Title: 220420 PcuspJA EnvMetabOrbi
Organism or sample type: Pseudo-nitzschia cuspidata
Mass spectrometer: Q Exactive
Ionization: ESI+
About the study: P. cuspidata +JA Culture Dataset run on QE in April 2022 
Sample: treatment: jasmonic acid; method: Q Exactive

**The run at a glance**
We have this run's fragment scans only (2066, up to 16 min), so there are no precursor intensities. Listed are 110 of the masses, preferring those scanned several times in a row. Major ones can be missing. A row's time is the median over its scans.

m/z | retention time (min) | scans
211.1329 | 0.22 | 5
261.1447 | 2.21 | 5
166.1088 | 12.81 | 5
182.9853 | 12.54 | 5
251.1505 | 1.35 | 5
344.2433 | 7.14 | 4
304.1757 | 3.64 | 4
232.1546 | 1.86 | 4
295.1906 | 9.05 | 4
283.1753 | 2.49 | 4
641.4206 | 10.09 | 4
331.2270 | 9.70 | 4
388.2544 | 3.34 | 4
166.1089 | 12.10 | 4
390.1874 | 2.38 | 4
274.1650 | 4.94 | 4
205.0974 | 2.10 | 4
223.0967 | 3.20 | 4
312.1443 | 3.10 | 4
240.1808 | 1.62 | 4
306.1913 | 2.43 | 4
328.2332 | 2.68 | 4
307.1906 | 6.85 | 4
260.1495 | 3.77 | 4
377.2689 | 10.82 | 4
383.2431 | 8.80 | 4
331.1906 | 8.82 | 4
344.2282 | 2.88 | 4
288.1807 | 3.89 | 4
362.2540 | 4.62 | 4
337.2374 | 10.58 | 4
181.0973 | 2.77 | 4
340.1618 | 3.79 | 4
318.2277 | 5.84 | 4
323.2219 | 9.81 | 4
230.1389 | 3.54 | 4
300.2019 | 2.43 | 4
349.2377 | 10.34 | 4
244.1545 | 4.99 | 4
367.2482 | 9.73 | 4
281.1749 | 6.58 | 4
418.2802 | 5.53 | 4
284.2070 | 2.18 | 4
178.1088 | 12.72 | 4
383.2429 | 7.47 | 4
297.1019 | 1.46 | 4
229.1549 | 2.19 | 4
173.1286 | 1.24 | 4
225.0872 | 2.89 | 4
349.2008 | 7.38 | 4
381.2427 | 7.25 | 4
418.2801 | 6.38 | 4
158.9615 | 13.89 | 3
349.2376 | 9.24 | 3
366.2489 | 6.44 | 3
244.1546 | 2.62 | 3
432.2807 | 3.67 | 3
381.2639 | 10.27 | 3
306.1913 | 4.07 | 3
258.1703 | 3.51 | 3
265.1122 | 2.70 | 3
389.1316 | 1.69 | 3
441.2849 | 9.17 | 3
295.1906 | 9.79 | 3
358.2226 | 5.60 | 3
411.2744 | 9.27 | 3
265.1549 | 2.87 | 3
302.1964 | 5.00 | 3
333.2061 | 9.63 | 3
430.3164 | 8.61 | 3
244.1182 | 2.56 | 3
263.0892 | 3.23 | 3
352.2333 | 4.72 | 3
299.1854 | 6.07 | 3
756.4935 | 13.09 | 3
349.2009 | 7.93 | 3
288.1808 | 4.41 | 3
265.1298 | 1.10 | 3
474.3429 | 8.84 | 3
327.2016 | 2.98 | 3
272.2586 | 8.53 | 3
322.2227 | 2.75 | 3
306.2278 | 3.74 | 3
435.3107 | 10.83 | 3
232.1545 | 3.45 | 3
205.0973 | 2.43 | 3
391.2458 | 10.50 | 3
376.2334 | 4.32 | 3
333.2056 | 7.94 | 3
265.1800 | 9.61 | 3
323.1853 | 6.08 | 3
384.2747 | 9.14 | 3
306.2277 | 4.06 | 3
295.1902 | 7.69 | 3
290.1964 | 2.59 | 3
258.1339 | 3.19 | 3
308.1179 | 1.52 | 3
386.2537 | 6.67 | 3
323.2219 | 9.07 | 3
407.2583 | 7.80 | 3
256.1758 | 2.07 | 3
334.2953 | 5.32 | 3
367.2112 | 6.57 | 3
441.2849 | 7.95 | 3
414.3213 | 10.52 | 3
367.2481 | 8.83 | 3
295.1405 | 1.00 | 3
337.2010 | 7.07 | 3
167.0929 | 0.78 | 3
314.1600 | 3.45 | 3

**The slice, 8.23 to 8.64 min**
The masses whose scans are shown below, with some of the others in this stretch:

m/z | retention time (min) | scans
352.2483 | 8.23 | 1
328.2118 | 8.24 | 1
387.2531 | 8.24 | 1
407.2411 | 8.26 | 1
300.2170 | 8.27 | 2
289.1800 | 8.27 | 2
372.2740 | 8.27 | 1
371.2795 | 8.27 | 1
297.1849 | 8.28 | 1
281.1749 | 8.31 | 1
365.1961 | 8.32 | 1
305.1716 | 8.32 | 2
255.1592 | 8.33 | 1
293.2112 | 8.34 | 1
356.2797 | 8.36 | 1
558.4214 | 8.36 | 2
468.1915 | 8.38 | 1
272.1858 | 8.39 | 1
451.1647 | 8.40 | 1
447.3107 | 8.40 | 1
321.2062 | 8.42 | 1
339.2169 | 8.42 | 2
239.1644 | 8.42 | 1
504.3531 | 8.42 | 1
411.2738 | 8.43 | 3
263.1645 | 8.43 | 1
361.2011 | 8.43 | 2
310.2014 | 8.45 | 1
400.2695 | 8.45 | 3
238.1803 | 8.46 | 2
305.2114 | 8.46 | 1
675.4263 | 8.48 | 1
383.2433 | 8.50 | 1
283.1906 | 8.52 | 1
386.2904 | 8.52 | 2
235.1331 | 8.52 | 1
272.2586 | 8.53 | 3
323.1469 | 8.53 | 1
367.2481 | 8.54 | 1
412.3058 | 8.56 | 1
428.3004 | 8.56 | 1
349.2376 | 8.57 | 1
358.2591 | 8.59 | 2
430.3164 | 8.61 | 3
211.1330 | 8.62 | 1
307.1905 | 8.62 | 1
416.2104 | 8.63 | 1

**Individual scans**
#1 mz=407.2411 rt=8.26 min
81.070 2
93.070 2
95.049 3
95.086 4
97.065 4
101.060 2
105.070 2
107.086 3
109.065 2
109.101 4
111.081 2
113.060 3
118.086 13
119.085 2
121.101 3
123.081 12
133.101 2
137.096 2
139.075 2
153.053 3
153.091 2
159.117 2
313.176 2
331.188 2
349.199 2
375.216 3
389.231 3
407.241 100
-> Losses from the precursor: H2O to 389.231. Low-mass fragments fit 118.086 C5H12NO2+, 109.101 C8H13+, 107.086 C8H11+, 97.065 C6H9O+, 95.086 C7H11+.

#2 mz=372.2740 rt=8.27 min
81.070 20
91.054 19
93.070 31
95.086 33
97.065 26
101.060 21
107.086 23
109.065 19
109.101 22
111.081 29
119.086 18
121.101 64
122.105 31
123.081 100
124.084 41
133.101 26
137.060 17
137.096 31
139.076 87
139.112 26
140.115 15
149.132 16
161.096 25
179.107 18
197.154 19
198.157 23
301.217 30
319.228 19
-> Tentative formulas, best first: C20H38NO5+, score 0.25. Low-mass fragments fit 139.076 C8H11O2+, 111.081 C7H11O+, 97.065 C6H9O+, 95.086 C7H11+, 93.070 C7H9+.

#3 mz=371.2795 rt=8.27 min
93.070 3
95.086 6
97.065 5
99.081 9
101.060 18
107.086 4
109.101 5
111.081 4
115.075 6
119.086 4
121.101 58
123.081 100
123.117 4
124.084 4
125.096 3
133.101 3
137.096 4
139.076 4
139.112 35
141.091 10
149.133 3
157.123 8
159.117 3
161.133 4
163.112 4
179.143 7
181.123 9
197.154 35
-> Best ion formula, uncertain: C21H39O5+. Estimated probability 0.79.

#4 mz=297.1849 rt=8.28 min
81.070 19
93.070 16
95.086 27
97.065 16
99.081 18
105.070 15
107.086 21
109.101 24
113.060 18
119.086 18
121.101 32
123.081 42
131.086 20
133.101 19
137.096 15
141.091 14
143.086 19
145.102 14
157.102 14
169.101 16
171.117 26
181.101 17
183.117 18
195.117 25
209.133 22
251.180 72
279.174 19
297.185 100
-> Ion formula C20H25O2+; adduct and structure open. Estimated probability 1.00.

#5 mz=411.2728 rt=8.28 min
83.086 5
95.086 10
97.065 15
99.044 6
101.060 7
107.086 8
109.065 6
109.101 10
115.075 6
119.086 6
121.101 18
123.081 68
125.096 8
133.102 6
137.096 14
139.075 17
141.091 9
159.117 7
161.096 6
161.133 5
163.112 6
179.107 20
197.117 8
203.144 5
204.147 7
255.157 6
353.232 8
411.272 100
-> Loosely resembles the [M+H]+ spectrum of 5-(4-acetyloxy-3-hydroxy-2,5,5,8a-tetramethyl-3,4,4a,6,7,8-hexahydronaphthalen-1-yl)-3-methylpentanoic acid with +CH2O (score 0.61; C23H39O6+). Low-mass fragments fit 141.091 C8H13O2+, 139.075 C8H11O2+, 109.101 C8H13+, 97.065 C6H9O+, 95.086 C7H11+.

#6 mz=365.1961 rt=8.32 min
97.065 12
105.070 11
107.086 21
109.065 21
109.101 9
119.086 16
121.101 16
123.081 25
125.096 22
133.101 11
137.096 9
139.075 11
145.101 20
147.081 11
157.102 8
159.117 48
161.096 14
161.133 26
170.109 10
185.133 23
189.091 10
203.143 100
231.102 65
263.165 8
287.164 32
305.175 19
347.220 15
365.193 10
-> Best ion formula, uncertain: C20H29O6+. This spectrum alone may not be enough to confirm it. Estimated probability 0.78.

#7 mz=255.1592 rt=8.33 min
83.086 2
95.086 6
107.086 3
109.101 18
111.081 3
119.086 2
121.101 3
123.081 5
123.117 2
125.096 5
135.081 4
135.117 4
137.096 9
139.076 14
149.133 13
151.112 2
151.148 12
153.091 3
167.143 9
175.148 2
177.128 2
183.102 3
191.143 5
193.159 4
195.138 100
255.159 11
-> Ion formula C14H23O4+; adduct and structure open. Estimated probability 0.99.

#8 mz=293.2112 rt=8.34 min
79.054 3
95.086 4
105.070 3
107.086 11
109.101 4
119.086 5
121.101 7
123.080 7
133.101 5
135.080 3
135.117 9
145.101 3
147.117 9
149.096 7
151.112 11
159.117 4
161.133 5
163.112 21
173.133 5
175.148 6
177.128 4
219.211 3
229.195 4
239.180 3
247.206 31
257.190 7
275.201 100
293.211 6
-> Ion formula C18H29O3+; adduct and structure open. Estimated probability 1.00.

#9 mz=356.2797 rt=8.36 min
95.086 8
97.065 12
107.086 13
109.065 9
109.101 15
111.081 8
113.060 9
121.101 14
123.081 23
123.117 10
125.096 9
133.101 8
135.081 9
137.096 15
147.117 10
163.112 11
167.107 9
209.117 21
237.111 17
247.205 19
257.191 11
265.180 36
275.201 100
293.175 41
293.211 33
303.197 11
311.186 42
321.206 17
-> Likely formula C20H34O4 ([M+NH4]+, ion C20H38NO4+). Estimated probability 0.94.

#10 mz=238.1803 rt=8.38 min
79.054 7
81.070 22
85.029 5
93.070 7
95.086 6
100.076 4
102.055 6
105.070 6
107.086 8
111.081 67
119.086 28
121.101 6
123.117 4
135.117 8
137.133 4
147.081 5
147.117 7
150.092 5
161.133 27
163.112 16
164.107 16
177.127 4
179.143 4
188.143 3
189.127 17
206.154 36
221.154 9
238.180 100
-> Ion formula C14H24NO2+; adduct and structure open. Estimated probability 0.95.

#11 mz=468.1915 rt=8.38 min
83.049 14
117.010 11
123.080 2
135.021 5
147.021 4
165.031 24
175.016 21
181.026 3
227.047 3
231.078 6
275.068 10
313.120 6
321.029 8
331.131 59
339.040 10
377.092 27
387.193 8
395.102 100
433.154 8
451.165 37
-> Losses from the precursor: NH3 to 451.165. Low-mass fragments fit 83.049 C5H7O+.

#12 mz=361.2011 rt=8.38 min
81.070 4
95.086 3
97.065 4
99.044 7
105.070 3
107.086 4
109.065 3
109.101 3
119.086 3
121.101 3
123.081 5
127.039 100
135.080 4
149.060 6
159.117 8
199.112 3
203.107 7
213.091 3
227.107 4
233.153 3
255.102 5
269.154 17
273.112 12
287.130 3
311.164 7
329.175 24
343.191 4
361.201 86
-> Ion formula C21H29O5+; adduct and structure open. Estimated probability 1.00.

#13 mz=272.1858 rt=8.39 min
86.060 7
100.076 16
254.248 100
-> Ion formula C14H26NO4+; adduct and structure open. A better scan would help confirm this. Much of the strong signal is not assigned to this ion.

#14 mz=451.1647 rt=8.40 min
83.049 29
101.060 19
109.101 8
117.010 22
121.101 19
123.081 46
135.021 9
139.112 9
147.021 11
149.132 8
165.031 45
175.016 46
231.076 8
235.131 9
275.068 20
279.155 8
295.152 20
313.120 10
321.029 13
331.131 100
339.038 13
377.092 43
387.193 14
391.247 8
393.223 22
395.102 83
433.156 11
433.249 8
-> Tentative formulas, best first: C19H33O8P2+, score 0.79; C24H29NaO5P+, score 0.09. The first would be C19H32O8P2 as [M+H]+. Losses from the precursor: C4H8 to 395.102. Low-mass fragments fit 139.112 C9H15O+, 109.101 C8H13+, 101.060 C5H9O2+, 83.049 C5H7O+.

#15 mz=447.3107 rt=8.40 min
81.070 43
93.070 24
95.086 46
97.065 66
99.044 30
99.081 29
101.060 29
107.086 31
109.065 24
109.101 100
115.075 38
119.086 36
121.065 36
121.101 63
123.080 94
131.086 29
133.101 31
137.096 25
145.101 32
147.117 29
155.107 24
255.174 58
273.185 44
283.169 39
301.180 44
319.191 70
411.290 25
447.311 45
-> Ion formula C27H43O5+; adduct and structure open. Estimated probability 0.96.

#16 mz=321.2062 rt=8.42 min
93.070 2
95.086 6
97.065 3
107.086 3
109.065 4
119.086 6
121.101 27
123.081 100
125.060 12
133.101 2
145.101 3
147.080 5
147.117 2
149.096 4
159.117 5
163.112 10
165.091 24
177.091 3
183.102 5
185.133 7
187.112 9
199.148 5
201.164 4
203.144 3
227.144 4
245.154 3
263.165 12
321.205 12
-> Ion formula C19H29O4+; adduct and structure open. Estimated probability 1.00.

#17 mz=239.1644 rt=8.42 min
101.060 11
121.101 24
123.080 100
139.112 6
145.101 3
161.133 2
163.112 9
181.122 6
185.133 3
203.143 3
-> Likely formula C14H22O3 ([M+H]+, ion C14H23O3+). Estimated probability 0.85.

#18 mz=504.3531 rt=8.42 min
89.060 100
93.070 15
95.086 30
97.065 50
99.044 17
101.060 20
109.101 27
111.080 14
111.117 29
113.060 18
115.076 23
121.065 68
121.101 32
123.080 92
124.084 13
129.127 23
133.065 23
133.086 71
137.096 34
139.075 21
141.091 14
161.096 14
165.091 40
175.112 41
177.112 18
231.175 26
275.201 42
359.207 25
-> Best ion formula, uncertain: C26H50NO8+. Estimated probability 0.81.

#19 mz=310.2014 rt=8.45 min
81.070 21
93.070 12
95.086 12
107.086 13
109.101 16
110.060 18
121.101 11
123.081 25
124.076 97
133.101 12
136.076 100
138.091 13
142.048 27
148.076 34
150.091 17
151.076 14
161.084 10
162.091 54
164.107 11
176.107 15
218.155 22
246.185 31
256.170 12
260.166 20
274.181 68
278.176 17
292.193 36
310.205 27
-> Best ion formula, uncertain: C17H28NO4+. Estimated probability 0.77.

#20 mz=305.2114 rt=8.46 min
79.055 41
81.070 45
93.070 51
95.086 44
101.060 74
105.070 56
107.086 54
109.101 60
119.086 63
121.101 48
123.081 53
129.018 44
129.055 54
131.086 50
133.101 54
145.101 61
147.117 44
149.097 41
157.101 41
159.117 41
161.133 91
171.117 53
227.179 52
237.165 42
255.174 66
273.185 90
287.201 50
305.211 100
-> Ion formula C19H29O3+; adduct and structure open. Estimated probability 1.00.

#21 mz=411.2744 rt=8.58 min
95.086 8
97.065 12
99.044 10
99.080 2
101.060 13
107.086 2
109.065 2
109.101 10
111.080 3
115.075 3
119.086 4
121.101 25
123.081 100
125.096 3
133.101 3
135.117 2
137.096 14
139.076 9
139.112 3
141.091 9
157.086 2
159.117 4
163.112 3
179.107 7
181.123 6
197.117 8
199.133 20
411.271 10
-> Best ion formula, uncertain: C23H39O6+. Estimated probability 0.61.

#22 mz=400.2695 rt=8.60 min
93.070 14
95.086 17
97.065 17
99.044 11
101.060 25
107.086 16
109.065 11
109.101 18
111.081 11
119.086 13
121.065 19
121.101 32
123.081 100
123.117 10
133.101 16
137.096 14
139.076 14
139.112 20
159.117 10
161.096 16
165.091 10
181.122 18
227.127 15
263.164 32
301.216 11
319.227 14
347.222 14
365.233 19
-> Likely formula C21H34O6 ([M+NH4]+, ion C21H38NO6+). Estimated probability 0.95.

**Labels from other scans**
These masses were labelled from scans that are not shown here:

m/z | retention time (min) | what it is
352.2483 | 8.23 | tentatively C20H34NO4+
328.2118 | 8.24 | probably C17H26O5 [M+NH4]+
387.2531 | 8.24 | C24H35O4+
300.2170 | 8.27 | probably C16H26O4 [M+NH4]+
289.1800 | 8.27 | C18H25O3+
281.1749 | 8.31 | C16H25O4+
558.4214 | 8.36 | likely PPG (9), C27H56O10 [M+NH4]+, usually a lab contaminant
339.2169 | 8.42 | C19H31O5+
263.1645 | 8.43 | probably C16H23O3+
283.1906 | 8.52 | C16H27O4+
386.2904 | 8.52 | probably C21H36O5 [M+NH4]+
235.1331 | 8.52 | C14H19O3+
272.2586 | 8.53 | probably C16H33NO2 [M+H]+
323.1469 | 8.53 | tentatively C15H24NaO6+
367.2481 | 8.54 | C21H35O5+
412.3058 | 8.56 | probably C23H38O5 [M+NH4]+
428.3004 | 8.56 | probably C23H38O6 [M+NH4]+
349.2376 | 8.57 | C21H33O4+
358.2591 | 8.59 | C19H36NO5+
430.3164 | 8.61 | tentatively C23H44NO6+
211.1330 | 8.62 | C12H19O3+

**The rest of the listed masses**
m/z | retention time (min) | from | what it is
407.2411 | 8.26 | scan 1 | unassigned
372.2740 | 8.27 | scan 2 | unassigned
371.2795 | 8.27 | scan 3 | tentatively C21H39O5+
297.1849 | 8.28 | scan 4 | C20H25O2+
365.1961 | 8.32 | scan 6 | tentatively C20H29O6+
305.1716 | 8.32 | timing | probably [M+Na]+ of the molecule that gives 300.2170 (C16H26O4)
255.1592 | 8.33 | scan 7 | C14H23O4+
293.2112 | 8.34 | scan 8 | C18H29O3+
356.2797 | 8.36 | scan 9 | probably C20H34O4 [M+NH4]+
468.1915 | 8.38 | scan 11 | unassigned
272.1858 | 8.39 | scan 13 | probably C14H26NO4+ (the spectrum may be mixed)
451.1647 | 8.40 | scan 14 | unassigned
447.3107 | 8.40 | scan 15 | C27H43O5+
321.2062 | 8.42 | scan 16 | C19H29O4+
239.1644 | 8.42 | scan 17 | probably C14H22O3 [M+H]+
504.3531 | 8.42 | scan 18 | tentatively C26H50NO8+
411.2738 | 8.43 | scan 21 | tentatively C23H39O6+
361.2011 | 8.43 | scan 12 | C21H29O5+
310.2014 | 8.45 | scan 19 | tentatively C17H28NO4+
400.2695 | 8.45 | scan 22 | probably C21H34O6 [M+NH4]+
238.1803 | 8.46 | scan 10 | C14H24NO2+
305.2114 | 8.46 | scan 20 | C19H29O3+
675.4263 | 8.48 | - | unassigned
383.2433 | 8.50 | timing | probably [M+H]+ of the molecule that gives 400.2695 (C21H34O6)
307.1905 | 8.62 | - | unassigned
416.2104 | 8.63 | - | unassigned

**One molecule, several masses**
- At 8.27 min, 2 masses probably come from one molecule, C16H26O4: 300.2170 [M+NH4]+ and 305.1716 [M+Na]+.
- At 8.45 min, 2 masses probably come from one molecule, C21H34O6: 400.2695 [M+NH4]+ and 383.2433 [M+H]+.